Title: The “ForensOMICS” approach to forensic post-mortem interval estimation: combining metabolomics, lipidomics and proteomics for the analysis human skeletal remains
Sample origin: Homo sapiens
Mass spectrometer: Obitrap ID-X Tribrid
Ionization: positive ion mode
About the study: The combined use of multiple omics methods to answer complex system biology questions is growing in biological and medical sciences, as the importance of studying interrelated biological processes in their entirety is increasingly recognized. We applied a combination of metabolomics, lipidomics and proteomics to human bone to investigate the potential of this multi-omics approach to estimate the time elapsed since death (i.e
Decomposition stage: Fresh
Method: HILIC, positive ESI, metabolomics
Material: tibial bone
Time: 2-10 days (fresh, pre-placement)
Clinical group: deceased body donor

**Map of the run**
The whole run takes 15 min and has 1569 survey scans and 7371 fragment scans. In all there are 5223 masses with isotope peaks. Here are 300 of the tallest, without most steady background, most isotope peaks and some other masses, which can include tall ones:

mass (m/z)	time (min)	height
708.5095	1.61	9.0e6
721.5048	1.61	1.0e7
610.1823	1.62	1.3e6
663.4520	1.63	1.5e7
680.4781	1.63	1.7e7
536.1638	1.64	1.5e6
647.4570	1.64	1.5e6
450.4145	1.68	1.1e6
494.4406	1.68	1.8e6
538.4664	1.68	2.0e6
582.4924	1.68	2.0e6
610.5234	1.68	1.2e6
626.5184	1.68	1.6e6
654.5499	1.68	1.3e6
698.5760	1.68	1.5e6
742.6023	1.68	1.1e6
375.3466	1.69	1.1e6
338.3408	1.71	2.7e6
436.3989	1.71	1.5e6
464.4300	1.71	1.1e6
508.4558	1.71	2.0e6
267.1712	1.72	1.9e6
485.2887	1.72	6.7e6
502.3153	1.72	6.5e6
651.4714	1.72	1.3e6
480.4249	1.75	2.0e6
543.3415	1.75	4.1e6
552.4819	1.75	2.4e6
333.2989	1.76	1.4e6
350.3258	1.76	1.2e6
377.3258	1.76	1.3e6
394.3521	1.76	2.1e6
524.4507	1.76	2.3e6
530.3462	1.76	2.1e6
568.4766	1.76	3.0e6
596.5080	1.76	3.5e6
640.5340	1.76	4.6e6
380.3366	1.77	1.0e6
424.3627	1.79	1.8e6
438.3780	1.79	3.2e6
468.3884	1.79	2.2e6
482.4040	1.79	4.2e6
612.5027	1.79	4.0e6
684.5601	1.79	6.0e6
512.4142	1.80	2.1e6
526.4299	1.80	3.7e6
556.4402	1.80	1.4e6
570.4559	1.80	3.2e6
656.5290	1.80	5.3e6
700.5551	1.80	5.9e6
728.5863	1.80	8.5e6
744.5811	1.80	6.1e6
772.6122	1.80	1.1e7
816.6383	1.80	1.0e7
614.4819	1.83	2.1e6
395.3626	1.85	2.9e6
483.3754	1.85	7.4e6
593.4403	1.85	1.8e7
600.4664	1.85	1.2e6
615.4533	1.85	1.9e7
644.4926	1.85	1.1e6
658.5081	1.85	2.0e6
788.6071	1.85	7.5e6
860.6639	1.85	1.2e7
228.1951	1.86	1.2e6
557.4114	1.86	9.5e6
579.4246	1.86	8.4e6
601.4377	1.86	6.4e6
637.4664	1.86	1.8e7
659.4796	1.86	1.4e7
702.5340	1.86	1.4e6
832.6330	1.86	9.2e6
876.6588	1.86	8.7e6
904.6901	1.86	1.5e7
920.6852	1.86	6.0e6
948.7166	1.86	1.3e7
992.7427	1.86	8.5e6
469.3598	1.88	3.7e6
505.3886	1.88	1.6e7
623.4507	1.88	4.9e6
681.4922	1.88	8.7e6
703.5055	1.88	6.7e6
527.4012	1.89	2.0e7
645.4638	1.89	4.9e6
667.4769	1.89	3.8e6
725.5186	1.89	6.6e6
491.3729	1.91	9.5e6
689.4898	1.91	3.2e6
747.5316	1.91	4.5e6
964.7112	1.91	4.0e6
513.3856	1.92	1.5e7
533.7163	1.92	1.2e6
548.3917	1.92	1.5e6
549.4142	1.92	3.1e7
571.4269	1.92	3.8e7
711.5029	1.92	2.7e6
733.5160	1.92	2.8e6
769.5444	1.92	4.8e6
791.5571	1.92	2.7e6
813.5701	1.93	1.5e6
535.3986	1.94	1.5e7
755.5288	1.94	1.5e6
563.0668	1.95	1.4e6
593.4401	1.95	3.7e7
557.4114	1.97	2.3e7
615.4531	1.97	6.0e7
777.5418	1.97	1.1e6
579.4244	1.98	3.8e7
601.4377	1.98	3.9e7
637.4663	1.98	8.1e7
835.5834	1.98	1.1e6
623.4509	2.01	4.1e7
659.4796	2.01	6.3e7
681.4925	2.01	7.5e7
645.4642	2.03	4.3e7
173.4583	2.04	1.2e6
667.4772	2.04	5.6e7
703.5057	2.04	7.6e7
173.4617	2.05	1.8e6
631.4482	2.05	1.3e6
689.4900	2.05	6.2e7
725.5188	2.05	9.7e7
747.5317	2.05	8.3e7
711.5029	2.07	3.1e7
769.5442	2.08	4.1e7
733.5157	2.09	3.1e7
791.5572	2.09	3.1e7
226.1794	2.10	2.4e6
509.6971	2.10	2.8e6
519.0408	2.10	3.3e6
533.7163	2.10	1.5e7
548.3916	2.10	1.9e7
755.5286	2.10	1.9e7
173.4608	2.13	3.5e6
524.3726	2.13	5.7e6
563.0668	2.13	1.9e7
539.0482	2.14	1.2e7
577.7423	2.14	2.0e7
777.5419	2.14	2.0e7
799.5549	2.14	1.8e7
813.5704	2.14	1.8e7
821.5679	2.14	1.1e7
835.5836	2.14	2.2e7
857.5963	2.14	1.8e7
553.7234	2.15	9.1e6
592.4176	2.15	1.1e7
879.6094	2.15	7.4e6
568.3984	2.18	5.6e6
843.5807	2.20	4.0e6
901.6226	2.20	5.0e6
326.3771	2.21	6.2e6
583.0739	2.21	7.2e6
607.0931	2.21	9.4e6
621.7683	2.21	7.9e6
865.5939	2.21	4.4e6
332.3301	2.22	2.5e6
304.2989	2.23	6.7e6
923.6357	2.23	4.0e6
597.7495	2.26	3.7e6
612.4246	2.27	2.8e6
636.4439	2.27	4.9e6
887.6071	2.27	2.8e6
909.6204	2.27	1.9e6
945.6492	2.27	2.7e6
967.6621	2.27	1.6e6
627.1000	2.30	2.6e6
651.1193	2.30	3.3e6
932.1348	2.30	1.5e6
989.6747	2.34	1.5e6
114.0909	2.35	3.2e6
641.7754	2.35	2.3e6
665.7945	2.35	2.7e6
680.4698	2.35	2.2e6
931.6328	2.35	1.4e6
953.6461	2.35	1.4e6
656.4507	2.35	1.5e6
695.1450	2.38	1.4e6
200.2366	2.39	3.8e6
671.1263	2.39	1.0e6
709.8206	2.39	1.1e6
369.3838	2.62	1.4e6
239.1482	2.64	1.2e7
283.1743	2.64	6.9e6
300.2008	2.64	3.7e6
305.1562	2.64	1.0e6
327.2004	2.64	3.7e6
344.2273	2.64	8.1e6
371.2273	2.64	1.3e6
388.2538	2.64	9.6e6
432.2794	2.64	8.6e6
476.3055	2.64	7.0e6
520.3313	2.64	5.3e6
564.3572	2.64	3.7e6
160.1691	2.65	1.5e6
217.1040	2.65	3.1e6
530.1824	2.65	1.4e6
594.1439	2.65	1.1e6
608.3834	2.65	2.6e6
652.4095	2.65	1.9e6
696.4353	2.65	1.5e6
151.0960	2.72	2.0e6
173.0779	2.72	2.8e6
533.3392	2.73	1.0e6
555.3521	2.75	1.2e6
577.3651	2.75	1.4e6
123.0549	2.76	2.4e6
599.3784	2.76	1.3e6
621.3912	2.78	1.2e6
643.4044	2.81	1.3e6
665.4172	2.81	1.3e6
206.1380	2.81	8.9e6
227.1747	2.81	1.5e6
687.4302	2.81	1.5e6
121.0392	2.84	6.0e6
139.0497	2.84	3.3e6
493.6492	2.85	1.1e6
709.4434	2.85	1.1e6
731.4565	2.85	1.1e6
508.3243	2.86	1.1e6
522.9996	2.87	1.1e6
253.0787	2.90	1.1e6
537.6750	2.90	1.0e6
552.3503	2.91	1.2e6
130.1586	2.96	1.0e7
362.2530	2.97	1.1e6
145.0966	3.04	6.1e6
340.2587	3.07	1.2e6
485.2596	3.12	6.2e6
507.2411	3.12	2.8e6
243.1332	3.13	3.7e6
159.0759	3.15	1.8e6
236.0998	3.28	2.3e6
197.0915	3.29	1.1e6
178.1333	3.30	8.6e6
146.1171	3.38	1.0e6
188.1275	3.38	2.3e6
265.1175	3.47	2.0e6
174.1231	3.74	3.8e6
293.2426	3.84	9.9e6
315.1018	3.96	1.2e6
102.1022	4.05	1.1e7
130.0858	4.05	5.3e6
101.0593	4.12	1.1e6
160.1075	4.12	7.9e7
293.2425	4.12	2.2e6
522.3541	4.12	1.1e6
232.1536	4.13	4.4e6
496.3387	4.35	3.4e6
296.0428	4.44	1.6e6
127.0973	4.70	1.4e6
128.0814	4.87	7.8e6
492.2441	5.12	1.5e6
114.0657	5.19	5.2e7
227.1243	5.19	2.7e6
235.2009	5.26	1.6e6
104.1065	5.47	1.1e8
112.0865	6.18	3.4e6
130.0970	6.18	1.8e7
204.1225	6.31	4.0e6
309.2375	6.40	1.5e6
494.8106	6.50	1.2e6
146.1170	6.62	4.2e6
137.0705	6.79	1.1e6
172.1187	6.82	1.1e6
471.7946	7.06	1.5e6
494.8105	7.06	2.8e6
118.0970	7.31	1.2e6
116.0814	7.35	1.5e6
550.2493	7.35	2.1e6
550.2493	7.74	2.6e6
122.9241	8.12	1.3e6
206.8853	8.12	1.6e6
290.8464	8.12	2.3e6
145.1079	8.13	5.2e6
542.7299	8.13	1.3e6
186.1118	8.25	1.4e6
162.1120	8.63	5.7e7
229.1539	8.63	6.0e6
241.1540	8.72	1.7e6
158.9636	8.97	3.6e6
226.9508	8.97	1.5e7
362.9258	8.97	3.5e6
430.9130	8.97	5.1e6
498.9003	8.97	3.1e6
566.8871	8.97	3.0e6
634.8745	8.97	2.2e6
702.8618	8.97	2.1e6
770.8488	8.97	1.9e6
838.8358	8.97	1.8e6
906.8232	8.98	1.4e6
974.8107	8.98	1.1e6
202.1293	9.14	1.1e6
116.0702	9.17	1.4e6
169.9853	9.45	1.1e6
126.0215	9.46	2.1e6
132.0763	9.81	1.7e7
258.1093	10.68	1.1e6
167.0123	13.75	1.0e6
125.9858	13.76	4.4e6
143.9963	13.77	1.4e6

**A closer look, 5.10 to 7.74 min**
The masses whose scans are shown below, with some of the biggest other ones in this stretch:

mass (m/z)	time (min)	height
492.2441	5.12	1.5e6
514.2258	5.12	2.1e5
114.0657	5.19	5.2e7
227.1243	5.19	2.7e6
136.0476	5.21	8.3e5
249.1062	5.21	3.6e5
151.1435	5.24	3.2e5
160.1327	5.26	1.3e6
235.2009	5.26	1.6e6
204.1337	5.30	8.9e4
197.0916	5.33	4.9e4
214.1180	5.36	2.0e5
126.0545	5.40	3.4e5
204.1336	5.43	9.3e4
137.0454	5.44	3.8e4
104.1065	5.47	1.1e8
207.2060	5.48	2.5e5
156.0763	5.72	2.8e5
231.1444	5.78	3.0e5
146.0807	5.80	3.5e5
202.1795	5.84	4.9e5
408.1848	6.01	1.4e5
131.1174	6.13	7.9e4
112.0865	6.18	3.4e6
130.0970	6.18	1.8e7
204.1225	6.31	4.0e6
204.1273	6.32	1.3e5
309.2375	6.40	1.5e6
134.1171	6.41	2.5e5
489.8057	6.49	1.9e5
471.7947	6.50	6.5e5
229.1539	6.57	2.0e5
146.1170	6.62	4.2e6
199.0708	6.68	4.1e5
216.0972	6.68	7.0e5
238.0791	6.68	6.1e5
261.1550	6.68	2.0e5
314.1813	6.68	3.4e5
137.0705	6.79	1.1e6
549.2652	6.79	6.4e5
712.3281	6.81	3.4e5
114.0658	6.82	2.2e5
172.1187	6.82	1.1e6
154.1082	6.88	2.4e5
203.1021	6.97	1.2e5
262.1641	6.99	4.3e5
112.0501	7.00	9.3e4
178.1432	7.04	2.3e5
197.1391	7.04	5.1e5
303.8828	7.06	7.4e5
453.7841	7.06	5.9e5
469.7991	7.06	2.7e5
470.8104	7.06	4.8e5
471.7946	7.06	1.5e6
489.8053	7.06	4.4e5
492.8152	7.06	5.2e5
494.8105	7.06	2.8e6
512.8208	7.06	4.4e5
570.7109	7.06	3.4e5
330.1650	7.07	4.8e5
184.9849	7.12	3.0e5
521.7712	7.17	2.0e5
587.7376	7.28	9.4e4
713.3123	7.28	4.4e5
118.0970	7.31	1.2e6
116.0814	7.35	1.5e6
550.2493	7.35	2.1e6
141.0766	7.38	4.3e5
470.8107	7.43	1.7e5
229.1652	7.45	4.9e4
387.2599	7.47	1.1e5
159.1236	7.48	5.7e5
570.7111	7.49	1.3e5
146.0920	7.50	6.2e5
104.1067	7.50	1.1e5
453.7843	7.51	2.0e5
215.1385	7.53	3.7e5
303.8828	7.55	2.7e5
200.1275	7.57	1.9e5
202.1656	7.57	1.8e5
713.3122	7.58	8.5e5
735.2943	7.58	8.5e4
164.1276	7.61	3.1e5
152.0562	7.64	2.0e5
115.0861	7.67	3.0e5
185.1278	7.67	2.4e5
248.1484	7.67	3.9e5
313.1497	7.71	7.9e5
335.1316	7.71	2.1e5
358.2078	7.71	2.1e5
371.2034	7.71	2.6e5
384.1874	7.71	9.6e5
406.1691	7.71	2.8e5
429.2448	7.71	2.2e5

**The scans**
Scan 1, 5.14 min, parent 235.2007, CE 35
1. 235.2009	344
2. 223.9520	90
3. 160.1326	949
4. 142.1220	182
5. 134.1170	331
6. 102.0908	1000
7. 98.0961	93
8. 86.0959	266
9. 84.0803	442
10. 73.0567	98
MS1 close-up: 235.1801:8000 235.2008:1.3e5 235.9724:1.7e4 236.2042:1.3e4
The ion is C11H27N2O3+. (p = 1.00)

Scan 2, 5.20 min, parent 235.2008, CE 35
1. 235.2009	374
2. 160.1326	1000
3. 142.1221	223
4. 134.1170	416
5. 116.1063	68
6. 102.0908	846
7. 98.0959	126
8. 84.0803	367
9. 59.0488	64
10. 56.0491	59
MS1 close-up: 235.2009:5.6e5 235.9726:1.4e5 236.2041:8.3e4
The ion is C11H27N2O3+. (p = 1.00)

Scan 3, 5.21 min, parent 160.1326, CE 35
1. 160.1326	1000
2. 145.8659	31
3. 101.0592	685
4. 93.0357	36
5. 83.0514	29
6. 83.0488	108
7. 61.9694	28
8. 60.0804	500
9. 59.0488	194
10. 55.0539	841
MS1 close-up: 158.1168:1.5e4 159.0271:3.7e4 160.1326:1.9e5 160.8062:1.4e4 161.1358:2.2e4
Appears at about the same time as scan 1, whose fragments include this mass, so it may be a piece broken off in the ion source. Without that clue: Assigned ions: 101.0592 C5H9O2+, 83.0488 C5H7O+, 60.0804 C3H10N+, 59.0488 C3H7O+, 55.0539 C4H7+. The ion is C8H18NO2+. May be an in-source fragment. (p = 1.00)

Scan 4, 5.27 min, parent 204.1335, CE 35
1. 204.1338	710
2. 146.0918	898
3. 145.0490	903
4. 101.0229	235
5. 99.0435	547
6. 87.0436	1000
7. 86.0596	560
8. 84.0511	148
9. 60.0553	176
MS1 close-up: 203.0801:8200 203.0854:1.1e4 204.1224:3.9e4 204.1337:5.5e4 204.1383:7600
The ion is C8H18N3O3+. (p = 0.95).
Candidates for C8H17N3O3 [M+H]+, with the chance of each: NC(N)=NCCCC(=O)OCCCO (in silico): 0.07; CC(O)COC(=O)CCCN=C(N)N (in silico): 0.03; not listed: 0.90

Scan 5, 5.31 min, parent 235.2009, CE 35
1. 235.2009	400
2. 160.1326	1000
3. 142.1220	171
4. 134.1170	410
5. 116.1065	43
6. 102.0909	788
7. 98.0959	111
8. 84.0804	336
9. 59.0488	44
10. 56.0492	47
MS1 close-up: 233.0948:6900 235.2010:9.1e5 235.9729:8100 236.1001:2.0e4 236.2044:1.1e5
The ion is C11H27N2O3+. (p = 1.00)

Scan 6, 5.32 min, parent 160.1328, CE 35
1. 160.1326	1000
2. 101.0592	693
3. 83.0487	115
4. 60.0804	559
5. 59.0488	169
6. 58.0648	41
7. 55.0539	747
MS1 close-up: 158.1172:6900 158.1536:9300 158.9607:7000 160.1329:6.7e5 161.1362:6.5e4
Comes out with scan 1, whose fragments include this mass, so it may be a piece broken off in the ion source. Without that clue: The ion is C8H18NO2+. May be an in-source fragment. (p = 1.00)

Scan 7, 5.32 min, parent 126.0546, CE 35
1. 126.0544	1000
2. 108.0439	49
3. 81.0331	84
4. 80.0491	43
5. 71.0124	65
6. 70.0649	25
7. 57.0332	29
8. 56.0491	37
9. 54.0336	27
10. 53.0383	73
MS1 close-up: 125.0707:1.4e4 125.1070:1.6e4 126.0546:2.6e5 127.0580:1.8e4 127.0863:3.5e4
C6H8NO2+; most likely C6H7NO2 as [M+H]+. No structure assigned. (p = 0.99).
Candidates for C6H7NO2 [M+H]+, with the chance of each: 2-methyl-4H-1,4-oxazepin-5-one, CC1=CNC(=O)C=CO1: 0.06; Cc1occc(=O)c1N (in silico): 0.04; Cc1c(N)occc1=O (in silico): 0.03; not listed: 0.87

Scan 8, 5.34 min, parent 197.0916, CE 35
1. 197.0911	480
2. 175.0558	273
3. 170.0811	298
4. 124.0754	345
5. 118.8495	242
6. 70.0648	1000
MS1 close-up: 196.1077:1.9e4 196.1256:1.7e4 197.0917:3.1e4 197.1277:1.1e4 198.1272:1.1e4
The ion is C9H13N2O3+. (p = 0.97)

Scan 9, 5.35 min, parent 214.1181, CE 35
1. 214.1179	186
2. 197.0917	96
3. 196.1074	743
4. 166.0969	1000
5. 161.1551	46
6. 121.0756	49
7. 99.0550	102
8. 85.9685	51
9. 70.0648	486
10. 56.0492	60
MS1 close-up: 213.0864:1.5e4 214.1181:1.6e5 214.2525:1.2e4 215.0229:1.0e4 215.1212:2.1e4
C9H16N3O3+; most likely C9H15N3O3 as [M+H]+. No structure assigned. (p = 0.74)

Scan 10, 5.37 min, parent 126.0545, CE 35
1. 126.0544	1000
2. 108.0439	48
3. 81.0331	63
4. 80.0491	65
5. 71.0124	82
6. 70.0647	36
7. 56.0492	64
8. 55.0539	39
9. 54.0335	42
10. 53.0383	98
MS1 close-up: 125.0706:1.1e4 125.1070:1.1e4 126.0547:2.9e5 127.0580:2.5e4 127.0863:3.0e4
Fragments: 108.0439 C6H6NO+, 81.0331 C5H5O+, 80.0491 C5H6N+, 71.0124 C3H3O2+, 56.0492 C3H6N+, 53.0383 C4H5+. C6H8NO2+; most likely C6H7NO2 as [M+H]+. No structure assigned. (p = 0.99).
Candidates for C6H7NO2 [M+H]+, with the chance of each: 2-methyl-4H-1,4-oxazepin-5-one, CC1=CNC(=O)C=CO1: 0.06; Cc1occc(=O)c1N (in silico): 0.04; Cc1c(N)occc1=O (in silico): 0.03; not listed: 0.87

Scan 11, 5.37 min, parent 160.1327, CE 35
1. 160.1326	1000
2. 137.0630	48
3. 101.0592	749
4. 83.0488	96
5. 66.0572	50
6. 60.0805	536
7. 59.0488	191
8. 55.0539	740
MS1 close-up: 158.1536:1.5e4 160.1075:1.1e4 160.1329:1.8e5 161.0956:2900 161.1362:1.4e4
This mass peaks at the same time as that of scan 1, whose fragments include this mass, so it may be a piece broken off in the ion source. Going by this scan only: The ion is C8H18NO2+. May be an in-source fragment. (p = 1.00)

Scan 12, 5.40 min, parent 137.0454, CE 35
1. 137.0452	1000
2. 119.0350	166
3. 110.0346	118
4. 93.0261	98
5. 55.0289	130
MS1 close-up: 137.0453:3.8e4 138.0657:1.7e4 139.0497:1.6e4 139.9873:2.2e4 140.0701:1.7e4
C5H5N4O+; most likely C5H4N4O as [M+H]+. No structure assigned. (p = 0.98).
Candidates for C5H4N4O [M+H]+, with the chance of each: Allopurinol, Oc1ncnc2n[nH]cc12: 0.48; Hypoxanthine, Oc1ncnc2nc[nH]c12: 0.12; 1H-imidazo[4,5-d][1,2,6]oxadiazepine, C1=NOC=Nc2nc[nH]c21: 0.11; not listed: 0.29

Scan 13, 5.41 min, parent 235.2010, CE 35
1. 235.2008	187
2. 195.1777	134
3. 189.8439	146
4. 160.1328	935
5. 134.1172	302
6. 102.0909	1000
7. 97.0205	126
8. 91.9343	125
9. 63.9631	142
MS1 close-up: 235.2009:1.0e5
C11H27N2O3+; most likely C11H26N2O3 as [M+H]+. No structure assigned. (p = 0.96).
Candidates for C11H26N2O3 [M+H]+, with the chance of each: 1-[2-[bis(2-hydroxypropyl)amino]ethylamino]propan-2-ol, CC(O)CNCCN(CC(C)O)CC(C)O: 0.21; not listed: 0.79

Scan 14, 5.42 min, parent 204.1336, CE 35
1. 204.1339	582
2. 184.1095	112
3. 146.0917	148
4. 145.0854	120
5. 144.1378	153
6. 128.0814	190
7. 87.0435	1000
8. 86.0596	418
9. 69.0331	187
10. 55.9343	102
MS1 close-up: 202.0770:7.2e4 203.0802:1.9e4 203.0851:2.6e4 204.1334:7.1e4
C8H18N3O3+; most likely C8H17N3O3 as [M+H]+. No structure assigned. (p = 0.98).
Candidates for C8H17N3O3 [M+H]+, with the chance of each: NC(N)=NCCCC(=O)OCCCO (in silico): 0.15; not listed: 0.85

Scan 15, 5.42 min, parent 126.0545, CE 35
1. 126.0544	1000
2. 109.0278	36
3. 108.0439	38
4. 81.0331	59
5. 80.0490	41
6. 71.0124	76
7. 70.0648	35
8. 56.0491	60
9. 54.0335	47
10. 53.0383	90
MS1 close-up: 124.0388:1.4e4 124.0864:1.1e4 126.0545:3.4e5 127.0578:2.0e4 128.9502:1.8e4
Fragments: 71.0124 C3H3O2+, 53.0383 C4H5+. C6H8NO2+; most likely C6H7NO2 as [M+H]+. No structure assigned. (p = 0.99).
Candidates for C6H7NO2 [M+H]+, with the chance of each: 2-methyl-4H-1,4-oxazepin-5-one, CC1=CNC(=O)C=CO1: 0.06; Cc1occc(=O)c1N (in silico): 0.04; Cc1c(N)occc1=O (in silico): 0.03; not listed: 0.87

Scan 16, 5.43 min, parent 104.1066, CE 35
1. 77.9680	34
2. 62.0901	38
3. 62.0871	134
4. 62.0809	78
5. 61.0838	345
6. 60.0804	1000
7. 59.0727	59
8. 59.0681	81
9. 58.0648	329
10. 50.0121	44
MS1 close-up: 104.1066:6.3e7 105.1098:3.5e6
Best structure, with high confidence: Choline, C[N+](C)(C)CCO (C5H14NO, [M]+). (p = 0.94).
Candidates for C5H14NO [M]+, with the chance of each: Choline, C[N+](C)(C)CCO: 0.94; not listed: 0.06

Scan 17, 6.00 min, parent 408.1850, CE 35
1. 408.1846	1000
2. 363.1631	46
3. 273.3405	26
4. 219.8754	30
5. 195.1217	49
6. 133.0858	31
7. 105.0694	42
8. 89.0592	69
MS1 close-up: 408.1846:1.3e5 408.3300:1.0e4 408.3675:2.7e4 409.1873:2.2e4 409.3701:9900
Ion formula probably C17H30NO10+. (p = 0.51)

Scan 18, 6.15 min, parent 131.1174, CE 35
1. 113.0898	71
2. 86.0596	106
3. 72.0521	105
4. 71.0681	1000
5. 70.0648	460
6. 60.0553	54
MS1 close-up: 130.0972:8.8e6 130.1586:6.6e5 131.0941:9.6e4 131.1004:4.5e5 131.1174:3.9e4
Ion formula probably C6H15N2O+. Much of the strong signal is not assigned to this ion. The spectrum may be mixed.

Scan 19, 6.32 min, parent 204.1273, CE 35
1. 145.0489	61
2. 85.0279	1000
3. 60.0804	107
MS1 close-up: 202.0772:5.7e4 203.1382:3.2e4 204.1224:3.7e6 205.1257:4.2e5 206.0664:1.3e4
No formula scored well. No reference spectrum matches. The spectrum may be mixed.

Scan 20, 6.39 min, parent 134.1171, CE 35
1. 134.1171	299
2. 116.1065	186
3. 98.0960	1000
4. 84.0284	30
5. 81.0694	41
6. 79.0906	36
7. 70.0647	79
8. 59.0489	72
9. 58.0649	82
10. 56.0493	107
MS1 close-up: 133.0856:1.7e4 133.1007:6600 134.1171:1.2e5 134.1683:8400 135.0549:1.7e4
Neutral formula C6H15NO2 ([M+H]+); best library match Diisopropanolamine, SMILES CC(O)CNCC(C)O. No standard was run, so an isomer is possible.

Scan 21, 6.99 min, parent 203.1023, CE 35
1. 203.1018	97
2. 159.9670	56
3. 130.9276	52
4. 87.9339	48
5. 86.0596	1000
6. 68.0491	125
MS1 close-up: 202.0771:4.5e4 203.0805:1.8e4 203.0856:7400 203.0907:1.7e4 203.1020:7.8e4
Fragments: 86.0596 C4H8NO+, 68.0491 C4H6N+. The ion is C8H15N2O4+. (p = 0.92)

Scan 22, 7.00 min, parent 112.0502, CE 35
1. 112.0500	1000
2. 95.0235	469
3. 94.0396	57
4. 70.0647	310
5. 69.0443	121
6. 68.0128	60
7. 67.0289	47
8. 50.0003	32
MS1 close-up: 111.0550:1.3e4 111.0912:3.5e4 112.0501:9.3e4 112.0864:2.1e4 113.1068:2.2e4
Precursor loses NH3 to 95.0235, H2O to 94.0396, HNCO to 69.0443. Fragments: 95.0235 C4H3N2O+, 69.0443 C3H5N2+. Likely Cytosine, N=c1ccnc(O)[nH]1 (C4H5N3O, [M+H]+). (p = 0.81).
Candidates for C4H5N3O [M+H]+, with the chance of each: Cytosine, N=c1ccnc(O)[nH]1: 0.81; not listed: 0.19

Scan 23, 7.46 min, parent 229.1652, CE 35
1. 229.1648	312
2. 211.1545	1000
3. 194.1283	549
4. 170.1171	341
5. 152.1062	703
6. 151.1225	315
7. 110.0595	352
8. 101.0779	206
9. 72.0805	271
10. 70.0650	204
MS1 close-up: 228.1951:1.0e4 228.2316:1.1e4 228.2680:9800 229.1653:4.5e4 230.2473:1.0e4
The ion is C10H21N4O2+. (p = 0.98)

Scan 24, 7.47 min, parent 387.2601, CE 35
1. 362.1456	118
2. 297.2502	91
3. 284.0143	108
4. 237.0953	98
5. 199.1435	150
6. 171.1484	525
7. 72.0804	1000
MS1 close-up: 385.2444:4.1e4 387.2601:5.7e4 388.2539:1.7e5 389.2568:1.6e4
C18H35N4O5+; most likely C18H34N4O5 as [M+H]+. No structure assigned. (p = 0.94). Class: Polypeptides.
Candidates for C18H34N4O5 [M+H]+, with the chance of each: CC(NC(=O)C(NC(=O)C(NC(=O)C(N)C(C)C)C(C)C)C(C)C)C(=O)O (in silico): 0.14; not listed: 0.86

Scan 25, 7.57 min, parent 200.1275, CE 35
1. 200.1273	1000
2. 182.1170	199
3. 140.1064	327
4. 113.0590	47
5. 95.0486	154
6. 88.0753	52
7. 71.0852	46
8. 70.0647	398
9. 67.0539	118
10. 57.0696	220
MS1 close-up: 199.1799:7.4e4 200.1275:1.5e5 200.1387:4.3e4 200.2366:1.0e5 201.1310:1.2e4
The ion is C10H18NO3+. (p = 1.00)

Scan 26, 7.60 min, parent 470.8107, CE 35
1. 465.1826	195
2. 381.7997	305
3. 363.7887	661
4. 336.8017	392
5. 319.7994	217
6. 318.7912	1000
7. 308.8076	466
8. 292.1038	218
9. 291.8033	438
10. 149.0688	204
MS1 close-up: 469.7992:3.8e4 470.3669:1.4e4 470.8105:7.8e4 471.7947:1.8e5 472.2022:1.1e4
Reads as inorganic or metal-containing ion. (p = 0.80)

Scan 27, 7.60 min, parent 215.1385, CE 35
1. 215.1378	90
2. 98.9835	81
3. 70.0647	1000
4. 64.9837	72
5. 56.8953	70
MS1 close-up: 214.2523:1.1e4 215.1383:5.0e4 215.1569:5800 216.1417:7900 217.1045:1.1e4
Ion formula probably C10H19N2O3+. (p = 0.85).
Candidates for C10H18N2O3 [M+H]+, with the chance of each: H-Pro-Val-OH, CC(C)C(NC(=O)C1CCCN1)C(=O)O: 0.14; not listed: 0.86

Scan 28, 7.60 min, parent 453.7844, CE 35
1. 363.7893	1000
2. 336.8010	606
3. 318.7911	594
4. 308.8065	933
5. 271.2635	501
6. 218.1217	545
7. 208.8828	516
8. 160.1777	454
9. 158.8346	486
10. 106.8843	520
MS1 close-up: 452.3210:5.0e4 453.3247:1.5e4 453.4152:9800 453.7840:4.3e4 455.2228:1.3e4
Reads as inorganic or metal-containing ion. (p = 0.65)

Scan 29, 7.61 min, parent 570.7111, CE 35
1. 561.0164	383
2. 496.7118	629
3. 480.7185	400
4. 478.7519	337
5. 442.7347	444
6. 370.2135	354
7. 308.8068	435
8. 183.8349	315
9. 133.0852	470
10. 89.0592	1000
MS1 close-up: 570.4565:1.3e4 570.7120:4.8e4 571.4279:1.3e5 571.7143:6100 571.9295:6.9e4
Reads as inorganic or metal-containing ion. (p = 0.80)

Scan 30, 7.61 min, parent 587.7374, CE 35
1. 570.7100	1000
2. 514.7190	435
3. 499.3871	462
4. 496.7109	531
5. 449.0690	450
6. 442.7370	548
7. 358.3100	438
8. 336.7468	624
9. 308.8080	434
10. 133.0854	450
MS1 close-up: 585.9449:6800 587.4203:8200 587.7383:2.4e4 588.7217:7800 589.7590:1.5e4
Reads as inorganic or metal-containing ion. A better scan would help confirm this. (p = 0.78)

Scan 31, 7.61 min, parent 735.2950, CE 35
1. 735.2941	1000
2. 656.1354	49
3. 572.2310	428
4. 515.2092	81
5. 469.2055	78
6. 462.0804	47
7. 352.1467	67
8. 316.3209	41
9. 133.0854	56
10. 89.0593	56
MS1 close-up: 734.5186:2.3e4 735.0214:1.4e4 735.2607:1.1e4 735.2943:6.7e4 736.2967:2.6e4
Ion formula probably C34H44N6NaO11+. (p = 0.66)

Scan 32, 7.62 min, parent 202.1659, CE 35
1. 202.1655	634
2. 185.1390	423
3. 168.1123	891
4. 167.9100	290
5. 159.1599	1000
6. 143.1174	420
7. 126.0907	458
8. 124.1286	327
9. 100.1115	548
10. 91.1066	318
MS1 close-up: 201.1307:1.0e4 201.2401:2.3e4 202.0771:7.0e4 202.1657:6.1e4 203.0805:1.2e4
Precursor loses NH3 to 185.1390, HNCO to 159.1599. C8H20N5O+; most likely C8H19N5O as [M+H]+. No structure assigned. (p = 0.85) The spectrum may be mixed.
Candidates for C8H19N5O [M+H]+, with the chance of each: NC(=O)NCCCCCCN=C(N)N (in silico): 0.17; not listed: 0.83

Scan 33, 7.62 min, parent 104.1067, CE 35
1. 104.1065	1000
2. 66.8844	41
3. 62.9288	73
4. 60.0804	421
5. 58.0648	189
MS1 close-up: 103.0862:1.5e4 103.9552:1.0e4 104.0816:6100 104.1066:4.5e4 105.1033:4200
Precursor loses C2H6O to 58.0648. Assigned product ions: 60.0804 C3H10N+, 58.0648 C3H8N+. Tentatively Choline, C[N+](C)(C)CCO (C5H14NO, [M]+). (p = 0.57).
Candidates for C5H14NO [M]+, with the chance of each: Choline, C[N+](C)(C)CCO: 0.57; not listed: 0.43

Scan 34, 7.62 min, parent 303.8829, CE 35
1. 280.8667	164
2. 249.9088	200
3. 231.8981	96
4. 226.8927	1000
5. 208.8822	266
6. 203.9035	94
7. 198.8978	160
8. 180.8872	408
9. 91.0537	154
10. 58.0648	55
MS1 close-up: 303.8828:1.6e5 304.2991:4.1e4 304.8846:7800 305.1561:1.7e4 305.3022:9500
Reads as inorganic or metal-containing ion. (p = 0.80)

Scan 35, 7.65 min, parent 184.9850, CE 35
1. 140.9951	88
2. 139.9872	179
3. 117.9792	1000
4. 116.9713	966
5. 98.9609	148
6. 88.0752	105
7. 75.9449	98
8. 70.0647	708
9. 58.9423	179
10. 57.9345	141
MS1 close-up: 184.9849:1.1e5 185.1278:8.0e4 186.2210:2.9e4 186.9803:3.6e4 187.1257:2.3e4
Reads as inorganic or metal-containing ion. (p = 0.80)

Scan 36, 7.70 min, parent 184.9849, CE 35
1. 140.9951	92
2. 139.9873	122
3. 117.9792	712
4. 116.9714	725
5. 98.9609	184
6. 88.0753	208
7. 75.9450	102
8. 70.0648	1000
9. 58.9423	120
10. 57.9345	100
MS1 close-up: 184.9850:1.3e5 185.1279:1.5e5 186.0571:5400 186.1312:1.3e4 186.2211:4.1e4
Reads as inorganic or metal-containing ion. (p = 0.80) The spectrum may be mixed.

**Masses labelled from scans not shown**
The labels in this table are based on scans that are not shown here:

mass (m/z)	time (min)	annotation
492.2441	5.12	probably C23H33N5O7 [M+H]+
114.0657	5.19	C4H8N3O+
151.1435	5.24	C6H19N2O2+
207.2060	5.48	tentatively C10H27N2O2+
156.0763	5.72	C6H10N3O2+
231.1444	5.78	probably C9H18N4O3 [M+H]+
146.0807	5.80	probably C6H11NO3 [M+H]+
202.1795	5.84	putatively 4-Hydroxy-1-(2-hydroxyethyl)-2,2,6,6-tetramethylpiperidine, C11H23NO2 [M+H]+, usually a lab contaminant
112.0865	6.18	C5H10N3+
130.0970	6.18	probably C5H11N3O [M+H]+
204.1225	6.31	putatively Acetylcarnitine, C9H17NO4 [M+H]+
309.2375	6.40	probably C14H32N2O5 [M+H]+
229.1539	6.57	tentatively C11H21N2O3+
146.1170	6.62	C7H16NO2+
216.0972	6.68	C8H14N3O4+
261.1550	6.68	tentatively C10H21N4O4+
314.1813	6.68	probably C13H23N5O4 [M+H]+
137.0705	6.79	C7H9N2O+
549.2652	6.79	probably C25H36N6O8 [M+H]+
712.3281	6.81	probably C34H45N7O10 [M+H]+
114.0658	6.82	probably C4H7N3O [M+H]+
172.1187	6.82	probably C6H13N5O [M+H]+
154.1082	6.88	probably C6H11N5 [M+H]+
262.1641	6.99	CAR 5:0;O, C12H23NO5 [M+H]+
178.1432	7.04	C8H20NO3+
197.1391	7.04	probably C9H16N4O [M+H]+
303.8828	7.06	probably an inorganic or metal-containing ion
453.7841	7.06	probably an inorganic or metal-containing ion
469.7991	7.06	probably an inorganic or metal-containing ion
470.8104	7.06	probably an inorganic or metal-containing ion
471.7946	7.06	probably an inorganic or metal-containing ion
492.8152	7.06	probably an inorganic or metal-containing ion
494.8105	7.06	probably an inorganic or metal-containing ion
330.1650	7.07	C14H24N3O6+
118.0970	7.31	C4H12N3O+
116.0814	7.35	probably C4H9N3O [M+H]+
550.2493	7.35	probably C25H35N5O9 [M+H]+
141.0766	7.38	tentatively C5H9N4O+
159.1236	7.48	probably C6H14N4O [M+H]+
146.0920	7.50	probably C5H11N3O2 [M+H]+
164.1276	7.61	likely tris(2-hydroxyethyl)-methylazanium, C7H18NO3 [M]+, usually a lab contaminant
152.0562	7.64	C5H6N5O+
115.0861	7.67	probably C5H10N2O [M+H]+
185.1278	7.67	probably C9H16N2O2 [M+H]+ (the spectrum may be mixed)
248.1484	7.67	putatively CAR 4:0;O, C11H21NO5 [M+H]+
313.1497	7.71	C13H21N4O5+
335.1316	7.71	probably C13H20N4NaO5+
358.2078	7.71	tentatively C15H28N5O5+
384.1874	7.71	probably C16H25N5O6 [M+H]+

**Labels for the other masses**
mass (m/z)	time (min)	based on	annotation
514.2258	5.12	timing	probably [M+Na]+ of the molecule that gives 492.2441 (C23H33N5O7)
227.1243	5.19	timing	probably [2M+H]+ of the molecule that gives 114.0657 (C4H7N3O)
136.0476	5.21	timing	probably [M+Na]+ of the molecule that gives 114.0657 (C4H7N3O)
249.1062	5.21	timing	probably [2M+Na]+ of the molecule that gives 114.0657 (C4H7N3O)
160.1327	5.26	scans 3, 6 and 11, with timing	C8H18NO2+, probably an in-source fragment of the molecule that gives 235.2009 (C11H26N2O3)
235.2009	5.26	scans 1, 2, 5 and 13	probably C11H26N2O3 [M+H]+
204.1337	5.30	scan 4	C8H18N3O3+
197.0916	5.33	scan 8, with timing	probably [M+H-NH3]+ of the molecule that gives 214.1180 (C9H15N3O3)
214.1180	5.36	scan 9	probably C9H15N3O3 [M+H]+
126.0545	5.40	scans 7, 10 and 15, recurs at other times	probably C6H7NO2 [M+H]+ (perhaps background, or a peak's tail)
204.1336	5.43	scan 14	probably C8H17N3O3 [M+H]+
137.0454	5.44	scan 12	probably C5H4N4O [M+H]+
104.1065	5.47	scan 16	Choline, C5H14NO [M]+
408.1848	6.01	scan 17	tentatively C17H30NO10+
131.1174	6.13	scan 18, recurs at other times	tentatively C6H15N2O+ (the spectrum may be mixed) (perhaps background, or a peak's tail)
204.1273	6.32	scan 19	not assigned
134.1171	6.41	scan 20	putatively Diisopropanolamine, C6H15NO2 [M+H]+, usually a lab contaminant
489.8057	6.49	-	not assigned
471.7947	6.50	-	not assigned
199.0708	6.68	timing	probably [M+H-NH3]+ of the molecule that gives 216.0972 (C8H13N3O4)
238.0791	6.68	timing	probably [M+Na]+ of the molecule that gives 216.0972 (C8H13N3O4)
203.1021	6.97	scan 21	C8H15N2O4+
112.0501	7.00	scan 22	likely Cytosine, C4H5N3O [M+H]+
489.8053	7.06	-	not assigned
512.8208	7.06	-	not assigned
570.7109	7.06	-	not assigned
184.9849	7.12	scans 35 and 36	probably an inorganic or metal-containing ion
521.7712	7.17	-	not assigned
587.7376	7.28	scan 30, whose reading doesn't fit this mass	not assigned
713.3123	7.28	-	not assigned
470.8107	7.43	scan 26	probably an inorganic or metal-containing ion
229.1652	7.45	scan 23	C10H21N4O2+
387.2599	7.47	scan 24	probably C18H34N4O5 [M+H]+
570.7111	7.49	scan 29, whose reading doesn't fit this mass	not assigned
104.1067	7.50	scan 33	tentatively Choline, C5H14NO [M]+
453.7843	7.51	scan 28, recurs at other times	probably an inorganic or metal-containing ion (perhaps background, or a peak's tail)
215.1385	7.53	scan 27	tentatively C10H19N2O3+
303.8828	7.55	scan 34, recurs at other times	probably an inorganic or metal-containing ion (perhaps background, or a peak's tail)
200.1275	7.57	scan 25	C10H18NO3+
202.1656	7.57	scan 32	probably C8H19N5O [M+H]+ (the spectrum may be mixed)
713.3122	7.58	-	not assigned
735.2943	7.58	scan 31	tentatively C34H44N6NaO11+
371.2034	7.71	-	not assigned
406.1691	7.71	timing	probably [M+Na]+ of the molecule that gives 384.1874 (C16H25N5O6)
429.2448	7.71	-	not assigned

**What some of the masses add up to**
- At 5.12 min, 2 masses probably come from one molecule, C23H33N5O7: 492.2441 [M+H]+ and 514.2258 [M+Na]+.
- At 5.19 min, 4 masses probably come from one molecule, C4H7N3O: 114.0657 [M+H]+, 136.0476 [M+Na]+, 227.1243 [2M+H]+ and 249.1062 [2M+Na]+.
- At 5.26 min, 2 masses probably come from one molecule, C11H26N2O3: 235.2009 [M+H]+ and 160.1327 fragment.
- At 5.36 min, 2 masses probably come from one molecule, C9H15N3O3: 214.1180 [M+H]+ and 197.0916 [M+H-NH3]+.
- At 6.68 min, 3 masses probably come from one molecule, C8H13N3O4: 216.0972 [M+H]+, 238.0791 [M+Na]+ and 199.0708 [M+H-NH3]+.
- At 7.71 min, 2 masses probably come from one molecule, C16H25N5O6: 384.1874 [M+H]+ and 406.1691 [M+Na]+.